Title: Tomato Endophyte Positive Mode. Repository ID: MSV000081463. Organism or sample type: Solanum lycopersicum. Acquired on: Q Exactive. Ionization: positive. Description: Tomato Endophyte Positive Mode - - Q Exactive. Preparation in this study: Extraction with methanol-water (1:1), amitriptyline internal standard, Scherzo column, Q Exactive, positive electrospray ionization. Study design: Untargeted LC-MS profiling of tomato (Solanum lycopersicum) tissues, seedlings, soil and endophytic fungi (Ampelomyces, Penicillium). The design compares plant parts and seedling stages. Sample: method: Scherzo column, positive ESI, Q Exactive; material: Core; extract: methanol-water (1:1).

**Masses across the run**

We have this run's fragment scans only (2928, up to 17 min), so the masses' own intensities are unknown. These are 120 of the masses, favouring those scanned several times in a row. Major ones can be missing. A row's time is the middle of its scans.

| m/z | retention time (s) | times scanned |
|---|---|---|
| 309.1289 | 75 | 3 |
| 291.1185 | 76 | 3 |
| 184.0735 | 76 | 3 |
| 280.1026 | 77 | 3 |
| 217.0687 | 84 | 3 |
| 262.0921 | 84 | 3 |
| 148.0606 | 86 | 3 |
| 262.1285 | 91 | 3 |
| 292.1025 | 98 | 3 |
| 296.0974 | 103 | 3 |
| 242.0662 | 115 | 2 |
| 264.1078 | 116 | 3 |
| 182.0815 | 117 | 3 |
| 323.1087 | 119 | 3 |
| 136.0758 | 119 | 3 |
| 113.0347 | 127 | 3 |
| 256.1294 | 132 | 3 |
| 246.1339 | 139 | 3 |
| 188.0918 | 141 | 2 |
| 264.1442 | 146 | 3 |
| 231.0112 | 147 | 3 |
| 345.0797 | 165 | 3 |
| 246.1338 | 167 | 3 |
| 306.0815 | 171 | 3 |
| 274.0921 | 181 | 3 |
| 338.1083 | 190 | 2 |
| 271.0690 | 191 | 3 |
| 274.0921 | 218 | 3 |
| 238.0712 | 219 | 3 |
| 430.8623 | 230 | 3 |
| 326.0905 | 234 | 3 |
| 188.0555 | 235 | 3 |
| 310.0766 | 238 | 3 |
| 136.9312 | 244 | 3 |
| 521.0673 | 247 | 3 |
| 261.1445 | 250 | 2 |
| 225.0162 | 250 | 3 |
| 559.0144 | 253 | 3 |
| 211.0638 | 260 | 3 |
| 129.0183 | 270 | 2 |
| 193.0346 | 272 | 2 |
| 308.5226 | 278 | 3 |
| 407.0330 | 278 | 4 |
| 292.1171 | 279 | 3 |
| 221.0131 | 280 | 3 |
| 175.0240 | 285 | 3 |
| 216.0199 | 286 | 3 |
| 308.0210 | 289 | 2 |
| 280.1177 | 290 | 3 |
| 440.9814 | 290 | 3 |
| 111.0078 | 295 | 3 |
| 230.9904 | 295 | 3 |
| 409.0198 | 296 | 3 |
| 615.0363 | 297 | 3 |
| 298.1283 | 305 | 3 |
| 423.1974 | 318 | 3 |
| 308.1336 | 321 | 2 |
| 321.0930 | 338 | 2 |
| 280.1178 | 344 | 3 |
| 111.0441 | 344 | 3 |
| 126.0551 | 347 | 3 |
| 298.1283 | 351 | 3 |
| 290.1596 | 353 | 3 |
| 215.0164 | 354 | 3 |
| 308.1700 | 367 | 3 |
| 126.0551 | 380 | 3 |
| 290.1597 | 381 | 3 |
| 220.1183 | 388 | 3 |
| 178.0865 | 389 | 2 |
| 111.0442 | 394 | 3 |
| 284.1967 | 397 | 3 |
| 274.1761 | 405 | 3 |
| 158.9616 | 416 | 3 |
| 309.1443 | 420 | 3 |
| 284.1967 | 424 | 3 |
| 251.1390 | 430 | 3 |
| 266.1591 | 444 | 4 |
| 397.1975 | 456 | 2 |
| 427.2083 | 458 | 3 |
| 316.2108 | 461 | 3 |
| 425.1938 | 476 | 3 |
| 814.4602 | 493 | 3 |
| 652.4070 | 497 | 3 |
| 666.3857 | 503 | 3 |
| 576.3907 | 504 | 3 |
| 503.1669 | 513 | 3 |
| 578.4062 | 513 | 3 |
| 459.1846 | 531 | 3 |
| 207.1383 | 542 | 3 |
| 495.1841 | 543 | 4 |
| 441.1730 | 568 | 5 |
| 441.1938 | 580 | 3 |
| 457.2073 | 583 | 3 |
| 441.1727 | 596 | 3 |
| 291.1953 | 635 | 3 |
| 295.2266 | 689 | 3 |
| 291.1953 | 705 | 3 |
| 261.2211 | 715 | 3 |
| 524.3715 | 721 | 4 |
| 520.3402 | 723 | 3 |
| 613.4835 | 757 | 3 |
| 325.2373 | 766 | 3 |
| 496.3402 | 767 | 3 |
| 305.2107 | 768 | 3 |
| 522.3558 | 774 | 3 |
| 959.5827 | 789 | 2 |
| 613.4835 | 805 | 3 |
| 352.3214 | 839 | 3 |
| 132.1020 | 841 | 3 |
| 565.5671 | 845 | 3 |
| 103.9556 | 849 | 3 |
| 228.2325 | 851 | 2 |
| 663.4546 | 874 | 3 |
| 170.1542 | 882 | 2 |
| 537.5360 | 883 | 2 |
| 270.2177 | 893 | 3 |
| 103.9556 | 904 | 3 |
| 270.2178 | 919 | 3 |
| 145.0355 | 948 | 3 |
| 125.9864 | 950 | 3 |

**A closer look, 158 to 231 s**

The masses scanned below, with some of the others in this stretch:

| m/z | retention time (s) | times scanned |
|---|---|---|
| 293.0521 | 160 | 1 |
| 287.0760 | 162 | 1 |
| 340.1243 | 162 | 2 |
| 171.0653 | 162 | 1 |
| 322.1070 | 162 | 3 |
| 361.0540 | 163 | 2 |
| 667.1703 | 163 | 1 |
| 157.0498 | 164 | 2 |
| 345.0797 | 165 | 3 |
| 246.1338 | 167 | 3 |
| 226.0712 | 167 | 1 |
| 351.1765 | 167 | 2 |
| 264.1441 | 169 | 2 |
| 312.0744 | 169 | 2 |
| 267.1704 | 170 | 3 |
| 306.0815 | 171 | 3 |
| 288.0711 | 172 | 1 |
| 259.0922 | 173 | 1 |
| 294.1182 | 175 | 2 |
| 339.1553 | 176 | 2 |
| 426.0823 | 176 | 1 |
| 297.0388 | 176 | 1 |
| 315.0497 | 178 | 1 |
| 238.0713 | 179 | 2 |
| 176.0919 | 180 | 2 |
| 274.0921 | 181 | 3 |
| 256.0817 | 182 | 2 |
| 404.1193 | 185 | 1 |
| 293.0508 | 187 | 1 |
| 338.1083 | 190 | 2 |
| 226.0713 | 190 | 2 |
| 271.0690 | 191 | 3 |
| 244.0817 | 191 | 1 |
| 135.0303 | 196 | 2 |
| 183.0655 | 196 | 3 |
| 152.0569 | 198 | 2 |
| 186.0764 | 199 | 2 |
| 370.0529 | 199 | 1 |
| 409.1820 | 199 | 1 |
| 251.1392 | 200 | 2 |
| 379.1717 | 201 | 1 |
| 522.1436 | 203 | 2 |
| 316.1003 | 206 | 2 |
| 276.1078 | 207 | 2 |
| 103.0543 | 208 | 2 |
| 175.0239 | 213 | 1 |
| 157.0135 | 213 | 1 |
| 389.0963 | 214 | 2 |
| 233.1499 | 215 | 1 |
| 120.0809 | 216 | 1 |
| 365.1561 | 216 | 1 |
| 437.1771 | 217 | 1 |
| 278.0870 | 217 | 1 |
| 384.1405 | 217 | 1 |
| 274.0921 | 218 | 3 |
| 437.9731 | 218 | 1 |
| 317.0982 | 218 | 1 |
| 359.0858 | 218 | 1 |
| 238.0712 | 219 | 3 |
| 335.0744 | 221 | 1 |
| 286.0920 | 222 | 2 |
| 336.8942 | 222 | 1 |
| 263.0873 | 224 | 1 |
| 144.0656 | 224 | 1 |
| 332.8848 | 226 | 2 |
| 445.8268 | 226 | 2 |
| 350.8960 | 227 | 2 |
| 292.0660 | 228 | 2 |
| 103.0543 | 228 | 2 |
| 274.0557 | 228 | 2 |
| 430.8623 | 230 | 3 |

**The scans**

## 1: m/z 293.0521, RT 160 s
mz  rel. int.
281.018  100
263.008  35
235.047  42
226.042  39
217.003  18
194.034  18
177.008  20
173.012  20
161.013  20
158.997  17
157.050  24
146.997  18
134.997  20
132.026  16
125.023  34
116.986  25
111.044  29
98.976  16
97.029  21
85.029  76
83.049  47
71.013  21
Low-mass fragments fit 157.050 C7H9O4+, 125.023 C6H5O3+, 111.044 C6H7O2+, 97.029 C5H5O2+, 85.029 C4H5O2+, 83.049 C5H7O+, 71.013 C3H3O2+.

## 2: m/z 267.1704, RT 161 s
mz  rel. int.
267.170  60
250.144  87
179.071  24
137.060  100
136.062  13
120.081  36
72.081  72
Tentatively COc1cc(CCC(=O)NCCCCN)ccc1O or a related isomer (C14H22N2O3, [M+H]+). (p = 0.53). Class: Phenols.
Possible structures for C14H22N2O3 [M+H]+ (probability):
COc1cc(CCC(=O)NCCCCN)ccc1O: 0.45
not listed: 0.55
Fragment ions:
72.081 = C4H10N+
120.081 = C8H10N+
137.060 = C8H9O2+
179.071 = C10H11O3+ (loss of C4H12N2)
250.144 = C14H20NO3+ (loss of NH3)
267.170 = C14H23N2O3+ precursor

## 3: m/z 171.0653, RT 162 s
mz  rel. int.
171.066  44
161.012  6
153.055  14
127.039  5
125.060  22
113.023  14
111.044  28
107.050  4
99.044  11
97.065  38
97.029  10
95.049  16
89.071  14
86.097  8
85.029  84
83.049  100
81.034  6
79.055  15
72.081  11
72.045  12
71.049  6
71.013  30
Composition C8H11O4+; not identified further. (p = 1.00).
Fragment ions:
71.013 = C3H3O2+
71.049 = C4H7O+
79.055 = C6H7+ (loss of C2H4O4)
81.034 = C5H5O+ (loss of C3H6O3)
83.049 = C5H7O+ (loss of C3H4O3)
85.029 = C4H5O2+ (loss of C4H6O2)
95.049 = C6H7O+ (loss of C2H4O3)
97.029 = C5H5O2+ (loss of C3H6O2)
97.065 = C6H9O+ (loss of C2H2O3)
99.044 = C5H7O2+ (loss of C3H4O2)
107.050 = C7H7O+ (loss of CH2O2 + H2O)
111.044 = C6H7O2+ (loss of C2H4O2)
113.023 = C5H5O3+ (loss of C3H6O)
125.060 = C7H9O2+ (loss of CH2O2)
127.039 = C6H7O3+ (loss of C2H4O)
153.055 = C8H9O3+ (loss of H2O)
171.066 = C8H11O4+ precursor

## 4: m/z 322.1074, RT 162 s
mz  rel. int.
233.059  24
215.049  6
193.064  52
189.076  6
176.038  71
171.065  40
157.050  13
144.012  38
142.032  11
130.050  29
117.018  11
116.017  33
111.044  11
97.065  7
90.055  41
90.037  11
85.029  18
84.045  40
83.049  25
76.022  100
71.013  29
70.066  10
Tentatively COC(=O)CNC(=O)C(CS)NC(=O)CCC(N)C(=O)O or a related isomer (C11H19N3O6S, [M+H]+). (p = 0.59). Class: Carboxylic acids and derivatives.
Fragment ions:
70.066 = C4H8N+
71.013 = C3H3O2+
76.022 = C2H6NS+
83.049 = C5H7O+
84.045 = C4H6NO+
85.029 = C4H5O2+
90.037 = C3H8NS+
90.055 = C3H8NO2+
97.065 = C6H9O+
111.044 = C6H7O2+
116.017 = C4H6NOS+
130.050 = C5H8NO3+
142.032 = C6H8NOS+
144.012 = C5H6NO2S+
157.050 = C7H9O4+
171.065 = C8H11O4+
176.038 = C6H10NO3S+
189.076 = C8H13O5+
193.064 = C6H13N2O3S+
215.049 = C8H11N2O3S+
233.059 = C8H13N2O4S+ (loss of C3H7NO2)

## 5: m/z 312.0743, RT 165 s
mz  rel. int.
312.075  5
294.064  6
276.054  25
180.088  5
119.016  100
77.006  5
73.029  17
Mass differences fit 2 H2O to 276.054. Formula candidates: C10H18NO8S+ 0.71. Top candidate: [M+H]+ of C10H17NO8S. Assuming C10H18NO8S+: assigned product ions: 294.064 C10H16NO7S+, 276.054 C10H14NO6S+, 119.016 C4H7O2S+, 77.006 C2H5OS+, 73.029 C3H5O2+.

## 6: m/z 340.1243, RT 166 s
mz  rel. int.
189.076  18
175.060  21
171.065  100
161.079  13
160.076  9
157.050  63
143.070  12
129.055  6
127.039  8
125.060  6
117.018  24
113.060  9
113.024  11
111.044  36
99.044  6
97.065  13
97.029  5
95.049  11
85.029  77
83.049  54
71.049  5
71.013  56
Ion C12H22NO10+, likely [M+NH4]+ of C12H18O10; structure open. (p = 0.76).
Possible structures for C12H18O10 [M+NH4]+ (probability):
Lepidimoic acid, CC1OC(O)C(OC2OC(C(=O)O)=CC(O)C2O)C(O)C1O: 0.17
CC(O)C(O)C(O)C(C=O)OC1OC(C(=O)O)=CC(O)C1O: 0.03
not listed: 0.80
Fragment ions:
71.013 = C3H3O2+
71.049 = C4H7O+
83.049 = C5H7O+
85.029 = C4H5O2+
95.049 = C6H7O+
97.029 = C5H5O2+
97.065 = C6H9O+
99.044 = C5H7O2+
111.044 = C6H7O2+
113.024 = C5H5O3+
113.060 = C6H9O2+
117.018 = C4H5O4+
125.060 = C7H9O2+
127.039 = C6H7O3+
129.055 = C6H9O3+
143.070 = C7H11O3+
157.050 = C7H9O4+
160.076 = C10H10NO+
171.065 = C8H11O4+
175.060 = C7H11O5+
189.076 = C8H13O5+

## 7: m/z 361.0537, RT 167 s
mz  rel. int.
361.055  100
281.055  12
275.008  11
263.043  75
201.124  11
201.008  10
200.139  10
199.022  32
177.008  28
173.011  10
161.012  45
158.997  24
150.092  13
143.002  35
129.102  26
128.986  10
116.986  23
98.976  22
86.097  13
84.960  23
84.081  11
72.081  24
Comes out with scan 6, and together they fit one molecule, C12H18O10, as [M+NH4]+ there and [M+K]+ here. From this scan alone: Low-mass fragments fit 150.092 C9H12NO+, 129.102 C6H13N2O+, 86.097 C5H12N+, 84.081 C5H10N+, 72.081 C4H10N+.

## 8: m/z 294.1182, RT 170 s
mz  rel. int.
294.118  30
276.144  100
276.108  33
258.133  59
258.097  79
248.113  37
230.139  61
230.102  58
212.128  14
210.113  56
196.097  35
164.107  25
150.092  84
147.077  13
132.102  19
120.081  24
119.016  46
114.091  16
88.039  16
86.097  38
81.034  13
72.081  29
Ion C11H20NO8+, likely [M+H]+ of C11H19NO8; structure open. (p = 0.88). Class: Carboxylic acids and derivatives.
Possible structures for C11H19NO8 [M+H]+ (probability):
CC(C)C(NC(=O)C1OC(O)C(O)C(O)C1O)C(=O)O (in silico): 0.17
CC(C)C(NC(=O)C(O)C(O)C(O)C(O)C=O)C(=O)O (in silico): 0.03
not listed: 0.80
Fragment ions:
72.081 = C4H10N+
81.034 = C5H5O+
86.097 = C5H12N+
88.039 = C3H6NO2+
114.091 = C6H12NO+
120.081 = C8H10N+
132.102 = C6H14NO2+
150.092 = C9H12NO+
164.107 = C10H14NO+
196.097 = C10H14NO3+
230.102 = C10H16NO5+ (loss of CH2O2 + H2O)
248.113 = C10H18NO6+ (loss of CH2O2)
258.097 = C11H16NO6+ (loss of 2 H2O)
276.108 = C11H18NO7+ (loss of H2O)
294.118 = C11H20NO8+ precursor

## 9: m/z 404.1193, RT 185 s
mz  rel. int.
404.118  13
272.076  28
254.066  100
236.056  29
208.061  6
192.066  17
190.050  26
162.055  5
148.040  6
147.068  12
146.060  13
Ion formula probably C16H22NO11+. (p = 0.87).
Fragment ions:
146.060 = C9H8NO+
147.068 = C9H9NO+•
148.040 = C8H6NO2+
162.055 = C9H8NO2+
190.050 = C10H8NO3+
192.066 = C10H10NO3+
208.061 = C10H10NO4+
236.056 = C11H10NO5+
254.066 = C11H12NO6+
272.076 = C11H14NO7+
404.118 = C16H22NO11+ precursor

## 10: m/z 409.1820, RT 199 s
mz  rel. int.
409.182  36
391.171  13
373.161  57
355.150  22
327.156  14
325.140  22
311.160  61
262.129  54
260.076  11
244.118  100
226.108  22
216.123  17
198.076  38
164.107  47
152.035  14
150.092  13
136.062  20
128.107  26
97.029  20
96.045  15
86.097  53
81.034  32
Ion C16H29N2O10+, likely [M+H]+ of C16H28N2O10; structure open. (p = 0.96). Class: Carboxylic acids and derivatives.
Possible structures for C16H28N2O10 [M+H]+ (probability):
N-(1-deoxyfructos-1-yl)-isoleucyl-aspartate, CCC(C)C(NCC1(O)OCC(O)C(O)C1O)C(=O)NC(CC(=O)O)C(=O)O: 0.09
CC(C)CC(NC(=O)C1OC(O)C(O)C(O)C1O)C(=O)NC(C(=O)O)C(C)O (in silico): 0.06
not listed: 0.85
Fragment ions:
81.034 = C5H5O+
86.097 = C5H12N+
96.045 = C5H6NO+
97.029 = C5H5O2+
128.107 = C7H14NO+
150.092 = C9H12NO+
152.035 = C7H6NO3+
164.107 = C10H14NO+
198.076 = C9H12NO4+
216.123 = C10H18NO4+
226.108 = C11H16NO4+
244.118 = C11H18NO5+
260.076 = C10H14NO7+
262.129 = C11H20NO6+
311.160 = C15H23N2O5+
325.140 = C15H21N2O6+
327.156 = C15H23N2O6+
355.150 = C16H23N2O7+ (loss of 3 H2O)
373.161 = C16H25N2O8+ (loss of 2 H2O)
391.171 = C16H27N2O9+ (loss of H2O)
409.182 = C16H29N2O10+ precursor

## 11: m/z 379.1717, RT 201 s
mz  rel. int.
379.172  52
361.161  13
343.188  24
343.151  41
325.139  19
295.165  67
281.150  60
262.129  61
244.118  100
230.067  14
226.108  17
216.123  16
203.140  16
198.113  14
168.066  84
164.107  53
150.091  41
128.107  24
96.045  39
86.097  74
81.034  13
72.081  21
Ion C15H27N2O9+, likely [M+H]+ of C15H26N2O9; structure open. (p = 0.96). Class: Carboxylic acids and derivatives.
Fragment ions:
72.081 = C4H10N+
81.034 = C5H5O+
86.097 = C5H12N+
96.045 = C5H6NO+
128.107 = C7H14NO+
150.091 = C9H12NO+
164.107 = C10H14NO+
168.066 = C8H10NO3+
198.113 = C10H16NO3+
203.140 = C9H19N2O3+
216.123 = C10H18NO4+
226.108 = C11H16NO4+
230.067 = C9H12NO6+
244.118 = C11H18NO5+
262.129 = C11H20NO6+
281.150 = C14H21N2O4+
325.139 = C15H21N2O6+ (loss of 3 H2O)
343.151 = C15H23N2O7+ (loss of 2 H2O)
361.161 = C15H25N2O8+ (loss of H2O)
379.172 = C15H27N2O9+ precursor

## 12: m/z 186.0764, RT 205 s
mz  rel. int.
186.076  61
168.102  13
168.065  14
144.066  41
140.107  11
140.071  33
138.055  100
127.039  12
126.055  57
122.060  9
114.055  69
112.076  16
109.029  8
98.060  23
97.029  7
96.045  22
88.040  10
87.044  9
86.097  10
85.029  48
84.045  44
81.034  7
Composition C8H12NO4+; not identified further. (p = 1.00).
Fragment ions:
81.034 = C5H5O+
84.045 = C4H6NO+
85.029 = C4H5O2+
86.097 = C5H12N+ (loss of C3O4)
87.044 = C4H7O2+ (loss of C4H5NO2)
88.040 = C3H6NO2+ (loss of C5H6O2)
96.045 = C5H6NO+ (loss of C3H6O3)
97.029 = C5H5O2+ (loss of C3H7NO2)
98.060 = C5H8NO+ (loss of C3H4O3)
109.029 = C6H5O2+ (loss of C2H7NO2)
112.076 = C6H10NO+ (loss of C2H2O3)
114.055 = C5H8NO2+ (loss of C3H4O2)
122.060 = C7H8NO+ (loss of CH2O2 + H2O)
126.055 = C6H8NO2+ (loss of C2H4O2)
127.039 = C6H7O3+ (loss of C2H5NO)
138.055 = C7H8NO2+ (loss of CH4O2)
140.071 = C7H10NO2+ (loss of CH2O2)
144.066 = C6H10NO3+ (loss of C2H2O)
168.065 = C8H10NO3+ (loss of H2O)
186.076 = C8H12NO4+ precursor

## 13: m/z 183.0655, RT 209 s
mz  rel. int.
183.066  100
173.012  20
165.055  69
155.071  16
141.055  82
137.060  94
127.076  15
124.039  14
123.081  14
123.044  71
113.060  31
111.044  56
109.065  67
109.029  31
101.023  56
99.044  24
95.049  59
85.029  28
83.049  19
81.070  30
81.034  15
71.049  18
Ion C9H11O4+, likely [M+H]+ of C9H10O4; structure open. (p = 0.82).
Fragment ions:
71.049 = C4H7O+
81.034 = C5H5O+
81.070 = C6H9+
83.049 = C5H7O+
85.029 = C4H5O2+ (loss of C5H6O2)
95.049 = C6H7O+ (loss of C3H4O3)
99.044 = C5H7O2+ (loss of C4H4O2)
101.023 = C4H5O3+ (loss of C5H6O)
109.029 = C6H5O2+ (loss of C3H6O2)
109.065 = C7H9O+ (loss of C2H2O3)
111.044 = C6H7O2+ (loss of C3H4O2)
113.060 = C6H9O2+ (loss of C3H2O2)
123.044 = C7H7O2+ (loss of C2H4O2)
127.076 = C7H11O2+ (loss of C2O2)
137.060 = C8H9O2+ (loss of CH2O2)
141.055 = C7H9O3+ (loss of C2H2O)
155.071 = C8H11O3+ (loss of CO)
165.055 = C9H9O3+ (loss of H2O)
183.066 = C9H11O4+ precursor

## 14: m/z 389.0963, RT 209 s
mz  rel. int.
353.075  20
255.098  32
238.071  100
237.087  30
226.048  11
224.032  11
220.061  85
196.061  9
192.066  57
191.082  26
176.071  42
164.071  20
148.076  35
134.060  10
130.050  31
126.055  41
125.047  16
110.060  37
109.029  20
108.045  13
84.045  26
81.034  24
Ion C11H22N2O11P+, likely [M+H]+ of C11H21N2O11P; structure open. (p = 0.94).
Possible structures for C11H21N2O11P [M+H]+ (probability):
NC(=O)CCC(NCC(=O)C(O)C(O)C(O)COP(=O)(O)O)C(=O)O (in silico): 0.11
NC(=O)CCC(N)C(=O)OCC(=O)C(O)C(O)C(O)COP(=O)(O)O: 0.04
not listed: 0.85
Fragment ions:
81.034 = C5H5O+
84.045 = C4H6NO+
108.045 = C6H6NO+
109.029 = C6H5O2+
110.060 = C6H8NO+
126.055 = C6H8NO2+
130.050 = C5H8NO3+
134.060 = C8H8NO+
148.076 = C9H10NO+
164.071 = C9H10NO2+
176.071 = C10H10NO2+
191.082 = C10H11N2O2+
192.066 = C10H10NO3+
196.061 = C9H10NO4+
224.032 = C6H11NO6P+
226.048 = C6H13NO6P+
353.075 = C11H18N2O9P+ (loss of 2 H2O)

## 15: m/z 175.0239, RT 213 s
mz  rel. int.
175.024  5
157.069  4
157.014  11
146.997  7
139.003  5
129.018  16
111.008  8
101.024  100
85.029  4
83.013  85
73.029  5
Composition C6H7O6+; not identified further. (p = 1.00).
Fragment ions:
73.029 = C3H5O2+
83.013 = C4H3O2+ (loss of C2H4O4)
85.029 = C4H5O2+ (loss of C2H2O4)
101.024 = C4H5O3+ (loss of C2H2O3)
111.008 = C5H3O3+ (loss of CH2O2 + H2O)
129.018 = C5H5O4+ (loss of CH2O2)
157.014 = C6H5O5+ (loss of H2O)
175.024 = C6H7O6+ precursor

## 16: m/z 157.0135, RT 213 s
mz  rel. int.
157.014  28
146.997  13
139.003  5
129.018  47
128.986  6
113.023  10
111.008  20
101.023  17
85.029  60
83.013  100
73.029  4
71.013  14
Composition C6H5O5+; not identified further. (p = 1.00).
Fragment ions:
71.013 = C3H3O2+ (loss of C3H2O3)
73.029 = C3H5O2+ (loss of C3O3)
83.013 = C4H3O2+ (loss of C2H2O3)
85.029 = C4H5O2+ (loss of C2O3)
101.023 = C4H5O3+ (loss of C2O2)
111.008 = C5H3O3+ (loss of CH2O2)
113.023 = C5H5O3+ (loss of CO2)
129.018 = C5H5O4+ (loss of CO)
157.014 = C6H5O5+ precursor

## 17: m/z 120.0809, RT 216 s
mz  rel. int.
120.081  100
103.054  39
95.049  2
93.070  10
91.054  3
Composition C8H10N+; not identified further. (p = 1.00). Class: Organonitrogen compounds.
Fragment ions:
91.054 = C7H7+ (loss of CH3N)
93.070 = C7H9+ (loss of HCN)
103.054 = C8H7+ (loss of NH3)
120.081 = C8H10N+ precursor

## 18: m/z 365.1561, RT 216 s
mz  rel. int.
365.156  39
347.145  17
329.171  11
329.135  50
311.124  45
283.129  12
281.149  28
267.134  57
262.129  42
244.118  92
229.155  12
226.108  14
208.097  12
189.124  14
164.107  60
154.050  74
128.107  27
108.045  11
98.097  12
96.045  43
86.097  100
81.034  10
Ion C14H25N2O9+, likely [M+H]+ of C14H24N2O9; structure open. (p = 0.97). Class: Carboxylic acids and derivatives.
Possible structures for C14H24N2O9 [M+H]+ (probability):
CC(C)CC(NC(=O)C1OC(O)C(O)C(O)C1O)C(=O)NCC(=O)O (in silico): 0.15
not listed: 0.85
Fragment ions:
81.034 = C5H5O+
86.097 = C5H12N+
96.045 = C5H6NO+
98.097 = C6H12N+
108.045 = C6H6NO+
128.107 = C7H14NO+
154.050 = C7H8NO3+
164.107 = C10H14NO+
189.124 = C8H17N2O3+
208.097 = C11H14NO3+
226.108 = C11H16NO4+
229.155 = C11H21N2O3+
244.118 = C11H18NO5+
262.129 = C11H20NO6+
267.134 = C13H19N2O4+
283.129 = C13H19N2O5+
311.124 = C14H19N2O6+ (loss of 3 H2O)
329.135 = C14H21N2O7+ (loss of 2 H2O)
347.145 = C14H23N2O8+ (loss of H2O)
365.156 = C14H25N2O9+ precursor

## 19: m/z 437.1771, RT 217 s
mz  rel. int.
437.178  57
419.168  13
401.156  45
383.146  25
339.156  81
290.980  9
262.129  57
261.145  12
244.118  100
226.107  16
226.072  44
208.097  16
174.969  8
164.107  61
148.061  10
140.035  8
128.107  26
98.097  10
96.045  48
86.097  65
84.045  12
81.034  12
Composition C17H29N2O11+; not identified further. (p = 0.99). Class: Carboxylic acids and derivatives.
Fragment ions:
81.034 = C5H5O+
84.045 = C4H6NO+
86.097 = C5H12N+
96.045 = C5H6NO+
98.097 = C6H12N+
128.107 = C7H14NO+
140.035 = C6H6NO3+
148.061 = C5H10NO4+
164.107 = C10H14NO+
208.097 = C11H14NO3+
226.072 = C10H12NO5+
226.107 = C11H16NO4+
244.118 = C11H18NO5+
261.145 = C11H21N2O5+
262.129 = C11H20NO6+
339.156 = C16H23N2O6+
383.146 = C17H23N2O8+ (loss of 3 H2O)
401.156 = C17H25N2O9+ (loss of 2 H2O)
419.168 = C17H27N2O10+ (loss of H2O)
437.178 = C17H29N2O11+ precursor

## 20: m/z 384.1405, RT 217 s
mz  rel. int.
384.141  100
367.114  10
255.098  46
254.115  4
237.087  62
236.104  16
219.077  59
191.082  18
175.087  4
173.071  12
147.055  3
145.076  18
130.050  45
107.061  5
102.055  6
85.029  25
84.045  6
Ion formula probably C16H22N3O8+. (p = 0.83). Class: Carboxylic acids and derivatives.
Fragment ions:
84.045 = C4H6NO+
85.029 = C4H5O2+
102.055 = C4H8NO2+
107.061 = C6H7N2+
130.050 = C5H8NO3+
145.076 = C9H9N2+
147.055 = C8H7N2O+
173.071 = C10H9N2O+
175.087 = C10H11N2O+
191.082 = C10H11N2O2+
219.077 = C11H11N2O3+
236.104 = C11H14N3O3+
237.087 = C11H13N2O4+
254.115 = C11H16N3O4+
255.098 = C11H15N2O5+
367.114 = C16H19N2O8+ (loss of NH3)
384.141 = C16H22N3O8+ precursor

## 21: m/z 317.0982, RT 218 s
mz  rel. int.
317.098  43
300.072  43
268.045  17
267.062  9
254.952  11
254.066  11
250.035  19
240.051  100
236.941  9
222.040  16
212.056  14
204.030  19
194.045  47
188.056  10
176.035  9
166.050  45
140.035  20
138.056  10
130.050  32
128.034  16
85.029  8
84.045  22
Ion C12H17N2O8+, likely [M+H]+ of C12H16N2O8; structure open. (p = 0.82). Class: Carboxylic acids and derivatives.
Fragment ions:
84.045 = C4H6NO+
85.029 = C4H5O2+
128.034 = C5H6NO3+
130.050 = C5H8NO3+
138.056 = C7H8NO2+
140.035 = C6H6NO3+
166.050 = C8H8NO3+
176.035 = C9H6NO3+
188.056 = C7H10NO5+
194.045 = C9H8NO4+
204.030 = C10H6NO4+
212.056 = C9H10NO5+
222.040 = C10H8NO5+
240.051 = C10H10NO6+ (loss of C2H7NO2)
250.035 = C11H8NO6+
254.066 = C11H12NO6+ (loss of CH5NO2)
267.062 = C11H11N2O6+
268.045 = C11H10NO7+
300.072 = C12H14NO8+ (loss of NH3)
317.098 = C12H17N2O8+ precursor

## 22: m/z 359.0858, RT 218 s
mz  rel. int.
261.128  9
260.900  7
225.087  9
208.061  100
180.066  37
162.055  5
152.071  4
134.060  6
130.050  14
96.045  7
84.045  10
Ion C10H20N2O10P+, likely [M+H]+ of C10H19N2O10P; structure open. (p = 0.93). Class: Carboxylic acids and derivatives.
Possible structures for C10H19N2O10P [M+H]+ (probability):
NC(=O)CCC(NCC(=O)C(O)C(O)COP(=O)(O)O)C(=O)O (in silico): 0.21
NC(=O)CCC(NC1OC(COP(=O)(O)O)C(O)C1O)C(=O)O: 0.05
not listed: 0.74
Fragment ions:
84.045 = C4H6NO+
96.045 = C5H6NO+
130.050 = C5H8NO3+
134.060 = C8H8NO+
152.071 = C8H10NO2+
162.055 = C9H8NO2+
180.066 = C9H10NO3+

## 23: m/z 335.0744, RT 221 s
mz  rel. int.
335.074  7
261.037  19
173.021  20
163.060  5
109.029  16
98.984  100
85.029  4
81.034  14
Ion C9H20O11P+, likely [M+H]+ of C9H19O11P; structure open. (p = 1.00). Class: Glycerophospholipids.
Possible structures for C9H19O11P [M+H]+ (probability):
Glycerylphosphoinositol, O=P(O)(OCC(O)CO)OC1C(O)C(O)C(O)C(O)C1O: 0.39
O=P(O)(OCC(O)CO)OC1OC(CO)C(O)C(O)C1O: 0.04
O=P(O)(OC(CO)CO)OC1C(O)C(O)C(O)C(O)C1O (in silico): 0.03
not listed: 0.54
Fragment ions:
81.034 = C5H5O+
85.029 = C4H5O2+
98.984 = H4O4P+
109.029 = C6H5O2+
163.060 = C6H11O5+
173.021 = C3H10O6P+
261.037 = C6H14O9P+ (loss of C3H6O2)
335.074 = C9H20O11P+ precursor

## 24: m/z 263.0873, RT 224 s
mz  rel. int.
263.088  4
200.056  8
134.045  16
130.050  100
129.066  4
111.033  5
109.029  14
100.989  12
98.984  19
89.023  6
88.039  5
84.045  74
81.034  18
Ion C9H15N2O7+, likely [M+H]+ of C9H14N2O7; structure open. (p = 0.98). Class: Carboxylic acids and derivatives.
Fragment ions:
81.034 = C5H5O+
84.045 = C4H6NO+
88.039 = C3H6NO2+
89.023 = C3H5O3+
109.029 = C6H5O2+
129.066 = C5H9N2O2+
130.050 = C5H8NO3+
134.045 = C4H8NO4+
200.056 = C8H10NO5+ (loss of CH5NO2)
263.088 = C9H15N2O7+ precursor

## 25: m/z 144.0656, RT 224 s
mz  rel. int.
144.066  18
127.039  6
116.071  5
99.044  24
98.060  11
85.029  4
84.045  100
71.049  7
Composition C6H10NO3+; not identified further. (p = 1.00).
Possible structures (probability):
Glutamic acid gamma methyl ester, COC(=O)CCC(N)C(=O)O as [M+H-H2O]+: 0.38
3-aminoadipic acid, NC(CCC(=O)O)CC(=O)O as [M+H-H2O]+: 0.05
Aminoadipate, NC(CCCC(=O)O)C(=O)O as [M+H-H2O]+: 0.04
methyl glutamate, COC(=O)C(N)CCC(=O)O as [M+H-H2O]+: 0.04
Methyl L-pyroglutamate, COC(=O)C1CCC(O)=N1 as [M+H]+: 0.03
not listed: 0.46
Fragment ions:
71.049 = C4H7O+ (loss of C2H3NO2)
84.045 = C4H6NO+ (loss of C2H4O2)
85.029 = C4H5O2+ (loss of C2H5NO)
98.060 = C5H8NO+ (loss of CH2O2)
99.044 = C5H7O2+ (loss of CH3NO)
116.071 = C5H10NO2+ (loss of CO)
127.039 = C6H7O3+ (loss of NH3)
144.066 = C6H10NO3+ precursor

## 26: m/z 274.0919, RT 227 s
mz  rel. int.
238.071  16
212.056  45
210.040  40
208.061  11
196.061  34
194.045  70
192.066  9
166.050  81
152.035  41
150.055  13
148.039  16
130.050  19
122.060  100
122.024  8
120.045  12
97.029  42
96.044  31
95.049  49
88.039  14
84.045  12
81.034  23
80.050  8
Composition C11H16NO7+; not identified further. (p = 1.00).
Fragment ions:
80.050 = C5H6N+
81.034 = C5H5O+
84.045 = C4H6NO+
88.039 = C3H6NO2+
95.049 = C6H7O+
96.044 = C5H6NO+
97.029 = C5H5O2+
120.045 = C7H6NO+
122.024 = C6H4NO2+
122.060 = C7H8NO+
130.050 = C5H8NO3+
148.039 = C8H6NO2+
150.055 = C8H8NO2+
152.035 = C7H6NO3+
166.050 = C8H8NO3+
192.066 = C10H10NO3+
194.045 = C9H8NO4+
196.061 = C9H10NO4+ (loss of C2H6O3)
208.061 = C10H10NO4+
210.040 = C9H8NO5+
212.056 = C9H10NO5+ (loss of C2H6O2)
238.071 = C11H12NO5+ (loss of 2 H2O)

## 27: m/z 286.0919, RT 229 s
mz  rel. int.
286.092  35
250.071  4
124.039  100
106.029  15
Composition C12H16NO7+; not identified further. (p = 1.00). Class: Pyridines and derivatives.
Possible structures (probability):
Buchananine, O=C(OCC1OC(O)C(O)C(O)C1O)c1cccnc1 as [M+H]+: 0.25
O=CC(O)C(O)C(O)C(O)COC(=O)c1ccncc1 as [M+H]+: 0.06
O=CC(O)C(O)C(O)C(O)COC(=O)c1cccnc1 as [M+H]+: 0.05
N-Glucosylnicotinate, O=C(O)c1ccc[n+](C2OC(CO)C(O)C(O)C2O)c1 as [M]+: 0.03
not listed: 0.61
Fragment ions:
106.029 = C6H4NO+
124.039 = C6H6NO2+
250.071 = C12H12NO5+ (loss of 2 H2O)
286.092 = C12H16NO7+ precursor

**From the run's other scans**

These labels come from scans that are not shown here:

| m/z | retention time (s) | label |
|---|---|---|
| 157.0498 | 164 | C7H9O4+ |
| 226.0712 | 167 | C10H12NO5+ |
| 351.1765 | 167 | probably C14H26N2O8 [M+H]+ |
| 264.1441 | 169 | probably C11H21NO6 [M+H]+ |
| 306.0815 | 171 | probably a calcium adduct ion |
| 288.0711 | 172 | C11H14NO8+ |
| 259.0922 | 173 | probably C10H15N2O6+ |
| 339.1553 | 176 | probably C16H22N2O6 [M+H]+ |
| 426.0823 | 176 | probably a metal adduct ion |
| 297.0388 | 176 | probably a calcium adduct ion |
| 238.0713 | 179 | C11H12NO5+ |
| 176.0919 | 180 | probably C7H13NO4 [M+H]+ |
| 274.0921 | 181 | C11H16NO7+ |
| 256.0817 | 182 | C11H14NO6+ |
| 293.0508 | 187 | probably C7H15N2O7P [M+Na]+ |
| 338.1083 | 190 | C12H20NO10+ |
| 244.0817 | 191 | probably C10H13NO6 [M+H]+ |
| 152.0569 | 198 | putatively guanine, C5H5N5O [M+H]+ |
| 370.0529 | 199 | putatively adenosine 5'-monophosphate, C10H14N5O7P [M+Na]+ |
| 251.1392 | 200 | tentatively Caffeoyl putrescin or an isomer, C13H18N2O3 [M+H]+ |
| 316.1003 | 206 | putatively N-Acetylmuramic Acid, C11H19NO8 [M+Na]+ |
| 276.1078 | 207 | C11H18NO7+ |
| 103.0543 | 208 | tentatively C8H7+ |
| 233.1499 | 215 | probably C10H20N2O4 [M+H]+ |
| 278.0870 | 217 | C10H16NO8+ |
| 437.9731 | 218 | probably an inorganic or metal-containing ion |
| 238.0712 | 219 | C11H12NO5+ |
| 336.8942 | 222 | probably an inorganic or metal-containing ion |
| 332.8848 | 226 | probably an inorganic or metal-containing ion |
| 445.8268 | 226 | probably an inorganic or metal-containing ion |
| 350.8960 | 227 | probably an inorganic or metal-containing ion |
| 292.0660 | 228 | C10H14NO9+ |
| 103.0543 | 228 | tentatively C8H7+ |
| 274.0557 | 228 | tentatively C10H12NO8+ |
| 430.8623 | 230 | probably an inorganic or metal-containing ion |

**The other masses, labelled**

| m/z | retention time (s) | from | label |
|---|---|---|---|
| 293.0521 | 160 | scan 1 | unknown |
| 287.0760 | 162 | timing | probably [M+H-2H2O]+ of the molecule that gives 340.1243 (C12H18O10) |
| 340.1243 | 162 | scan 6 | probably C12H18O10 [M+NH4]+ |
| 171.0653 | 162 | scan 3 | C8H11O4+ |
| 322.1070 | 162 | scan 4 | tentatively COC(=O)CNC(=O)C(CS)NC(=O)CCC(N)C(=O)O or an isomer, C11H19N3O6S [M+H]+ |
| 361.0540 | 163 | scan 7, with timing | probably [M+K]+ of the molecule that gives 340.1243 (C12H18O10) |
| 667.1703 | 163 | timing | probably [2M+Na]+ of the molecule that gives 340.1243 (C12H18O10) |
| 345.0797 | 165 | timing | probably [M+Na]+ of the molecule that gives 340.1243 (C12H18O10) |
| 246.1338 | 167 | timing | probably [M+H-H2O]+ of the molecule that gives 264.1441 (C11H21NO6) |
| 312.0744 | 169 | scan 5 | unknown |
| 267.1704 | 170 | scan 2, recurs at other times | tentatively COc1cc(CCC(=O)NCCCCN)ccc1O or an isomer, C14H22N2O3 [M+H]+ (perhaps background, or a peak's tail) |
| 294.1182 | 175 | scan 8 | probably C11H19NO8 [M+H]+ |
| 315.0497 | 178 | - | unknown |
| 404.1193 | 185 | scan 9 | tentatively C16H22NO11+ |
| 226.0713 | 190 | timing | probably [M+H-H2O]+ of the molecule that gives 244.0817 (C10H13NO6) |
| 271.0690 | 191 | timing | probably [M+H]+ of the molecule that gives 293.0508 (C7H15N2O7P) |
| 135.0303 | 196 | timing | probably [M+H-NH3]+ of the molecule that gives 152.0569 (putatively guanine) |
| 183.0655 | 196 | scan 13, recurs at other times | probably C9H10O4 [M+H]+ (perhaps background, or a peak's tail) |
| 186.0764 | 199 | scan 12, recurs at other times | C8H12NO4+ (perhaps background, or a peak's tail) |
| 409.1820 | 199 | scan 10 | probably C16H28N2O10 [M+H]+ |
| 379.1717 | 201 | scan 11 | probably C15H26N2O9 [M+H]+ |
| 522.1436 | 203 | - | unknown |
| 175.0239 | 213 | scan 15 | C6H7O6+ |
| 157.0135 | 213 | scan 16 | C6H5O5+ |
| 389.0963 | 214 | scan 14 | probably C11H21N2O11P [M+H]+ |
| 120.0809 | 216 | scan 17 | C8H10N+ |
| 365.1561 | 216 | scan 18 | probably C14H24N2O9 [M+H]+ |
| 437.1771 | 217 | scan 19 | C17H29N2O11+ |
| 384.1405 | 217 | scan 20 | tentatively C16H22N3O8+ |
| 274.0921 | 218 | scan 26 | C11H16NO7+ |
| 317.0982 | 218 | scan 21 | probably C12H16N2O8 [M+H]+ |
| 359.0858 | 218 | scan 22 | probably C10H19N2O10P [M+H]+ |
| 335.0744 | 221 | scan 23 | probably C9H19O11P [M+H]+ |
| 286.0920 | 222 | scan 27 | C12H16NO7+ |
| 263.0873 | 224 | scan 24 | probably C9H14N2O7 [M+H]+ |
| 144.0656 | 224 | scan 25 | C6H10NO3+ |

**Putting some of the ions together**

- At 162 s, 5 masses probably come from one molecule, C12H18O10: 340.1243 [M+NH4]+, 345.0797 [M+Na]+, 361.0540 [M+K]+, 287.0760 [M+H-2H2O]+ and 667.1703 [2M+Na]+.
- At 169 s, 2 masses probably come from one molecule, C11H21NO6: 264.1441 [M+H]+ and 246.1338 [M+H-H2O]+.
- At 187 s, 2 masses probably come from one molecule, C7H15N2O7P: 293.0508 [M+Na]+ and 271.0690 [M+H]+.
- At 191 s, 2 masses probably come from one molecule, C10H13NO6: 244.0817 [M+H]+ and 226.0713 [M+H-H2O]+.
- At 198 s, 2 masses probably come from one molecule, putatively guanine (C5H5N5O): 152.0569 [M+H]+ and 135.0303 [M+H-NH3]+.